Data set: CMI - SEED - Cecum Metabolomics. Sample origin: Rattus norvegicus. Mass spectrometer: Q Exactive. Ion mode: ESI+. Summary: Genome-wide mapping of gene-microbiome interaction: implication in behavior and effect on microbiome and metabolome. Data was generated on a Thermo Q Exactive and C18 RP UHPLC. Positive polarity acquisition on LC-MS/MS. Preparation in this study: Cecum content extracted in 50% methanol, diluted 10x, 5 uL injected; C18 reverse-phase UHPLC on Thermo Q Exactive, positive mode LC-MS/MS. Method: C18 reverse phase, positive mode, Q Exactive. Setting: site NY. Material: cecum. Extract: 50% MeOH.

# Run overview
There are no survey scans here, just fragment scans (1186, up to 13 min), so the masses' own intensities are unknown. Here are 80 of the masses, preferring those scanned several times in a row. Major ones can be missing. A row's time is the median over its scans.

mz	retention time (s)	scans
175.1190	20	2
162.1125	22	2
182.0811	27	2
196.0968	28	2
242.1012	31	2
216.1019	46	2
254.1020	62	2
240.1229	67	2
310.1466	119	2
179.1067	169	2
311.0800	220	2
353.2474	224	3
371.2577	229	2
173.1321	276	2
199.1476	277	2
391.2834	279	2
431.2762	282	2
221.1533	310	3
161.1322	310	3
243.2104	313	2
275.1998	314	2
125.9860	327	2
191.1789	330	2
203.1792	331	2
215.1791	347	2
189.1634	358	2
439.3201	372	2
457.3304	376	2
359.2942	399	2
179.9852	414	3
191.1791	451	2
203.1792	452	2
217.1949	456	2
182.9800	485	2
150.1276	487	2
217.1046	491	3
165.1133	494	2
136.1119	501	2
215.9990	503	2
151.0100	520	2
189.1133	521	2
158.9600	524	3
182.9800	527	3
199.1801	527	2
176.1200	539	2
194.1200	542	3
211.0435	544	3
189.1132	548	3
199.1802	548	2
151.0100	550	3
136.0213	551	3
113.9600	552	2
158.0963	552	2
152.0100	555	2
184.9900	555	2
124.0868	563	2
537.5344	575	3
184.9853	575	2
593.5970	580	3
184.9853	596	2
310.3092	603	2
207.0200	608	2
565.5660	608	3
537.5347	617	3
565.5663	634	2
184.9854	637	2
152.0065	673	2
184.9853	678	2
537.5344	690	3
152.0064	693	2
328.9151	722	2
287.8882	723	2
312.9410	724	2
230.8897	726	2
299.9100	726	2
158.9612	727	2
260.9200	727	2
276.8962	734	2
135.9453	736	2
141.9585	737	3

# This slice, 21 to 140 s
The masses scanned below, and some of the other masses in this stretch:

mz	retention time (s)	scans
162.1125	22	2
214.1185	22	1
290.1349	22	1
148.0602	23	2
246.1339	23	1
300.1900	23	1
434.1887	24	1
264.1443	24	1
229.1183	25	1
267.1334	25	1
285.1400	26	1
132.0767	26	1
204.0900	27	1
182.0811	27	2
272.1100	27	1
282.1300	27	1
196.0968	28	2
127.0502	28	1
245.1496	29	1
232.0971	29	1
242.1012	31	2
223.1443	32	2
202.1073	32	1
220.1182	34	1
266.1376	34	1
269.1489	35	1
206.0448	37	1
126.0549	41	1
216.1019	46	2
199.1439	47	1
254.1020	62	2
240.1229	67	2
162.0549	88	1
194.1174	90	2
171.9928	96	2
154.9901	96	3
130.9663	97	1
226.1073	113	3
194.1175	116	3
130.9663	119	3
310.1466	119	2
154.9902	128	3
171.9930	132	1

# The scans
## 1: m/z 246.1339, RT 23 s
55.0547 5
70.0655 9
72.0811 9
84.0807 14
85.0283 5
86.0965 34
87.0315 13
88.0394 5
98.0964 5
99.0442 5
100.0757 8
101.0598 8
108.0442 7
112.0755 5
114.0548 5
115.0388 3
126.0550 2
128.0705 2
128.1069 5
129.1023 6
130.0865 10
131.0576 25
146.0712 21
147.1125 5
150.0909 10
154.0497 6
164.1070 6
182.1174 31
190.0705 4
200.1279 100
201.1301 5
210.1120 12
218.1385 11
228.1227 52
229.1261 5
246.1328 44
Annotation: Composition C11H20NO5+; not identified further. Confidence 1.00.
Peaks:
55.0547 = C4H7+
70.0655 = C4H8N+
72.0811 = C4H10N+
84.0807 = C5H10N+
85.0283 = C4H5O2+
86.0965 = C5H12N+
88.0394 = C3H6NO2+
98.0964 = C6H12N+
99.0442 = C5H7O2+
100.0757 = C5H10NO+
101.0598 = C5H9O2+
108.0442 = C6H6NO+
112.0755 = C6H10NO+
114.0548 = C5H8NO2+
128.1069 = C7H14NO+
130.0865 = C6H12NO2+
150.0909 = C9H12NO+
164.1070 = C10H14NO+
182.1174 = C10H16NO2+ (loss of CH2O2 + H2O)
190.0705 = C7H12NO5+ (loss of C4H8)
200.1279 = C10H18NO3+ (loss of CH2O2)
210.1120 = C11H16NO3+ (loss of 2 H2O)
218.1385 = C10H20NO4+ (loss of CO)
228.1227 = C11H18NO4+ (loss of H2O)
246.1328 = precursor

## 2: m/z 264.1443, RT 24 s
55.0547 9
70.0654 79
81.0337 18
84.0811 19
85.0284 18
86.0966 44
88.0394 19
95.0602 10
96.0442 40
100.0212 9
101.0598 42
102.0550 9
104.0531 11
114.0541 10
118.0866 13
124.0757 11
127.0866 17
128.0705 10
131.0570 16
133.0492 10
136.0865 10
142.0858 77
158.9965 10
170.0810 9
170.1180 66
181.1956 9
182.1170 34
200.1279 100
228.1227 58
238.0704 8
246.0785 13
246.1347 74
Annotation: Likely formula C11H21NO6 ([M+H]+, ion C11H22NO6+). Confidence 0.81.
Peaks:
55.0547 = C4H7+
70.0654 = C4H8N+
81.0337 = C5H5O+
84.0811 = C5H10N+
85.0284 = C4H5O2+
86.0966 = C5H12N+
88.0394 = C3H6NO2+
96.0442 = C5H6NO+
101.0598 = C5H9O2+
102.0550 = C4H8NO2+
114.0541 = C5H8NO2+
118.0866 = C5H12NO2+
124.0757 = C7H10NO+
128.0705 = C6H10NO2+
133.0492 = C5H9O4+
142.0858 = C7H12NO2+
170.0810 = C8H12NO3+
170.1180 = C9H16NO2+ (loss of C2H6O4)
182.1170 = C10H16NO2+
200.1279 = C10H18NO3+ (loss of CH2O2 + H2O)
228.1227 = C11H18NO4+ (loss of 2 H2O)

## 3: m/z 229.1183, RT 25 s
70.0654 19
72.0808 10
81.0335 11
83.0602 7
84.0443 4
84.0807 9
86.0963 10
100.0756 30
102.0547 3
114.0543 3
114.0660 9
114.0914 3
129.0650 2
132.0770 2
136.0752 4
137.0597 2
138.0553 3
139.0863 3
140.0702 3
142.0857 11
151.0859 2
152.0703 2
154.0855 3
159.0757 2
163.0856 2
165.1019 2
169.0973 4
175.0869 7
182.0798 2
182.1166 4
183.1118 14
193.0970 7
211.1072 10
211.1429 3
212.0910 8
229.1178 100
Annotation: Composition C10H17N2O4+; not identified further. Confidence 0.99.
Peaks:
70.0654 = C4H8N+
72.0808 = C4H10N+
81.0335 = C5H5O+
83.0602 = C4H7N2+
84.0443 = C4H6NO+
84.0807 = C5H10N+
86.0963 = C5H12N+
100.0756 = C5H10NO+
102.0547 = C4H8NO2+
114.0543 = C5H8NO2+
114.0914 = C6H12NO+
129.0650 = C5H9N2O2+
136.0752 = C8H10NO+ (loss of C2H7NO3)
137.0597 = C8H9O2+ (loss of C2H8N2O2)
138.0553 = C7H8NO2+ (loss of C3H9NO2)
139.0863 = C7H11N2O+ (loss of C3H6O3)
140.0702 = C7H10NO2+ (loss of C3H7NO2)
142.0857 = C7H12NO2+ (loss of C3H5NO2)
151.0859 = C8H11N2O+ (loss of C2H6O3)
152.0703 = C8H10NO2+ (loss of C2H7NO2)
154.0855 = C8H12NO2+ (loss of C2H5NO2)
159.0757 = C6H11N2O3+ (loss of C4H6O)
163.0856 = C9H11N2O+
165.1019 = C9H13N2O+ (loss of CH2O2 + H2O)
169.0973 = C8H13N2O2+ (loss of C2H4O2)
175.0869 = C10H11N2O+ (loss of 3 H2O)
183.1118 = C9H15N2O2+ (loss of CH2O2)
193.0970 = C10H13N2O2+ (loss of 2 H2O)
211.1072 = C10H15N2O3+ (loss of H2O)
212.0910 = C10H14NO4+ (loss of NH3)
229.1178 = precursor

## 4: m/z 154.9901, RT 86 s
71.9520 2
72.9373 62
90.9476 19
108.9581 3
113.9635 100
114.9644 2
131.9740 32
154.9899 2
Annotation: Likely inorganic or metal-containing ion. Confidence 0.80.

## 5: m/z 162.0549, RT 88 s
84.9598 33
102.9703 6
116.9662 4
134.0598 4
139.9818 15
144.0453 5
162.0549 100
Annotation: Composition C9H8NO2+; not identified further. A better scan would help confirm this.

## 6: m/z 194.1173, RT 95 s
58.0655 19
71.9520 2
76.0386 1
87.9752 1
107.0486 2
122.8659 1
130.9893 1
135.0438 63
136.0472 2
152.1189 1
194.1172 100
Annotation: Tentatively (4-carboxyphenyl)methyl-trimethylazanium, C[N+](C)(C)Cc1ccc(C(=O)O)cc1 (C11H16NO2, [M]+). Confidence 0.57.
Possible structures for C11H16NO2 [M]+ (probability):
57% (4-carboxyphenyl)methyl-trimethylazanium, C[N+](C)(C)Cc1ccc(C(=O)O)cc1
6% (3-carboxyphenyl)methyl-trimethylazanium, C[N+](C)(C)Cc1cccc(C(=O)O)c1
37% other
Peaks:
58.0655 = C3H8N+
135.0438 = C8H7O2+ (loss of C3H9N)
194.1172 = precursor

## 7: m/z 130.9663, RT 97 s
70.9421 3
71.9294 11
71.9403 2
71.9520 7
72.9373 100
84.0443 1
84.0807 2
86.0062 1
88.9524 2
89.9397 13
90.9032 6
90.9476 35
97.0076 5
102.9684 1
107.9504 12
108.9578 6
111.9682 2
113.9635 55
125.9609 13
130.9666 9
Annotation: Likely inorganic or metal-containing ion. Confidence 0.80.

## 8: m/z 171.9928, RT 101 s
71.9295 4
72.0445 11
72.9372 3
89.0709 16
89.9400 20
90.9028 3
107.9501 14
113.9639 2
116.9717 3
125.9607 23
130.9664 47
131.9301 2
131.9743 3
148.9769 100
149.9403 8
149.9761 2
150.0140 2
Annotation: Likely inorganic or metal-containing ion. Confidence 0.80.

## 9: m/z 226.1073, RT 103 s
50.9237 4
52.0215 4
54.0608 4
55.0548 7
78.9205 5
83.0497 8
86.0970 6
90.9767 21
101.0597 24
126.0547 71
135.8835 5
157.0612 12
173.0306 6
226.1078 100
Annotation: Tentative composition C11H16NO4+. Confidence 0.63.
Possible structures for C11H15NO4 [M+H]+ (probability):
35% 5-(3-hydroxy-2-methyl-4-oxo-1-pyridinyl)pentanoic acid, Cc1c(O)c(=O)ccn1CCCCC(=O)O
65% other
Peaks:
55.0548 = C4H7+
83.0497 = C5H7O+
86.0970 = C5H12N+
101.0597 = C5H9O2+
126.0547 = C6H8NO2+
226.1078 = precursor

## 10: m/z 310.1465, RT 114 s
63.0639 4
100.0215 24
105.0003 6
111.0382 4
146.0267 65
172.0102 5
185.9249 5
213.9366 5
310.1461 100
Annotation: Tentative composition C16H24NO3S+. A better scan would help confirm this. Confidence 0.71.
Peaks:
100.0215 = C4H6NS+
105.0003 = C3H5O2S+
146.0267 = C5H8NO2S+
310.1461 = precursor

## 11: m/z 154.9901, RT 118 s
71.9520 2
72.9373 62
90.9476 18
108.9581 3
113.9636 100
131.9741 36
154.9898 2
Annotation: Likely inorganic or metal-containing ion. Confidence 0.80.

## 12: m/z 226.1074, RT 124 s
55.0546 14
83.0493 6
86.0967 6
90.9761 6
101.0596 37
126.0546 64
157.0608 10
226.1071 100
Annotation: Tentative composition C11H16NO4+. Confidence 0.63.
Possible structures for C11H15NO4 [M+H]+ (probability):
35% 5-(3-hydroxy-2-methyl-4-oxo-1-pyridinyl)pentanoic acid, Cc1c(O)c(=O)ccn1CCCCC(=O)O
65% other
Peaks:
55.0546 = C4H7+
83.0493 = C5H7O+
86.0967 = C5H12N+
101.0596 = C5H9O2+
126.0546 = C6H8NO2+
226.1071 = precursor

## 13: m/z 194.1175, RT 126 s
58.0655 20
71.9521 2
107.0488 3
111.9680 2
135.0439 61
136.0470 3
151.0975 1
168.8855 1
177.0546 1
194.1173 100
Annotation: Tentatively (4-carboxyphenyl)methyl-trimethylazanium, C[N+](C)(C)Cc1ccc(C(=O)O)cc1 (C11H16NO2, [M]+). Confidence 0.58.
Possible structures for C11H16NO2 [M]+ (probability):
58% (4-carboxyphenyl)methyl-trimethylazanium, C[N+](C)(C)Cc1ccc(C(=O)O)cc1
6% (3-carboxyphenyl)methyl-trimethylazanium, C[N+](C)(C)Cc1cccc(C(=O)O)c1
36% other
Peaks:
58.0655 = C3H8N+
107.0488 = C7H7O+ (loss of C4H9NO)
135.0439 = C8H7O2+ (loss of C3H9N)
194.1173 = precursor

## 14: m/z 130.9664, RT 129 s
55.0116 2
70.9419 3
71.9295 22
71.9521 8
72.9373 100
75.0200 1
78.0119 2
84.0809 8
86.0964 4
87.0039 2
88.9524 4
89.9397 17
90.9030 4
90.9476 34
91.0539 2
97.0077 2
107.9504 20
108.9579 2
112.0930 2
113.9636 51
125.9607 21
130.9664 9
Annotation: Likely inorganic or metal-containing ion. Confidence 0.80.

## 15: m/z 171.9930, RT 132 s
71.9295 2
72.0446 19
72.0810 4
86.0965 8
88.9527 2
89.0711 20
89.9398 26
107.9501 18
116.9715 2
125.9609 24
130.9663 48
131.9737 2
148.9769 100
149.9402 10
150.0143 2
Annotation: Likely inorganic or metal-containing ion. Confidence 0.80.

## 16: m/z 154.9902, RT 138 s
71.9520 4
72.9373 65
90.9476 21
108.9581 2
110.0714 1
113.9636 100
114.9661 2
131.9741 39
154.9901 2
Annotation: Likely inorganic or metal-containing ion. Confidence 0.80.

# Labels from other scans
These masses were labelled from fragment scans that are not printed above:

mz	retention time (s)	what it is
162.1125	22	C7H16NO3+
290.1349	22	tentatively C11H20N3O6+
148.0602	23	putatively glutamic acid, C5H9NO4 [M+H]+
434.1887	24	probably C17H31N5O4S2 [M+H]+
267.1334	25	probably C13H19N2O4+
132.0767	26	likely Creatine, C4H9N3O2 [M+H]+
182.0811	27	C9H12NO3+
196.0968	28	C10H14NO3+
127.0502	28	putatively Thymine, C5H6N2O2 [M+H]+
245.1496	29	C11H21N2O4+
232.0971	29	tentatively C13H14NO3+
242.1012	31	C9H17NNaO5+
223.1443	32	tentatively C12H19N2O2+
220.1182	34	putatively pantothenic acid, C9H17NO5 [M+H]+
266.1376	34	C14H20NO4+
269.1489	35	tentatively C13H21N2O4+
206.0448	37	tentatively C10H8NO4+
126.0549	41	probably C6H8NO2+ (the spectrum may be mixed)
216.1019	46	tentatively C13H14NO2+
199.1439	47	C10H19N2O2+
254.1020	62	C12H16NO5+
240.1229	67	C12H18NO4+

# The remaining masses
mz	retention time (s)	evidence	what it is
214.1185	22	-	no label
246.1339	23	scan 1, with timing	probably [M+H-H2O]+ of the molecule that gives 264.1443 (C11H21NO6)
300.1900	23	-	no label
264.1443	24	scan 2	probably C11H21NO6 [M+H]+
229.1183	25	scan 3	C10H17N2O4+
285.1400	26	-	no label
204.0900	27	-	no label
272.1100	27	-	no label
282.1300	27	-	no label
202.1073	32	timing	probably [M+H-H2O]+ of the molecule that gives 220.1182 (putatively pantothenic acid)
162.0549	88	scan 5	probably C9H8NO2+
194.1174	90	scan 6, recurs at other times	tentatively (4-carboxyphenyl)methyl-trimethylazanium, C11H16NO2 [M]+, usually a lab contaminant (perhaps background, or a peak's tail)
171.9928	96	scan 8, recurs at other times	probably an inorganic or metal-containing ion (perhaps background, or a peak's tail)
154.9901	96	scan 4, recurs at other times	probably an inorganic or metal-containing ion (perhaps background, or a peak's tail)
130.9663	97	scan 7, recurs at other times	probably an inorganic or metal-containing ion (perhaps background, or a peak's tail)
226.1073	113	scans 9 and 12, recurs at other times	tentatively C11H16NO4+ (perhaps background, or a peak's tail)
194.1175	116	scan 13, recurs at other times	tentatively (4-carboxyphenyl)methyl-trimethylazanium, C11H16NO2 [M]+, usually a lab contaminant (perhaps background, or a peak's tail)
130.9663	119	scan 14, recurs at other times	probably an inorganic or metal-containing ion (perhaps background, or a peak's tail)
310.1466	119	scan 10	tentatively C16H24NO3S+
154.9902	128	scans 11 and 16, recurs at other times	probably an inorganic or metal-containing ion (perhaps background, or a peak's tail)
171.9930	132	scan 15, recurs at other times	probably an inorganic or metal-containing ion (perhaps background, or a peak's tail)

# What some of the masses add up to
- At 24 s, 2 masses probably come from one molecule, C11H21NO6: 264.1443 [M+H]+ and 246.1339 [M+H-H2O]+.
- At 34 s, 2 masses probably come from one molecule, putatively pantothenic acid (C9H17NO5): 220.1182 [M+H]+ and 202.1073 [M+H-H2O]+.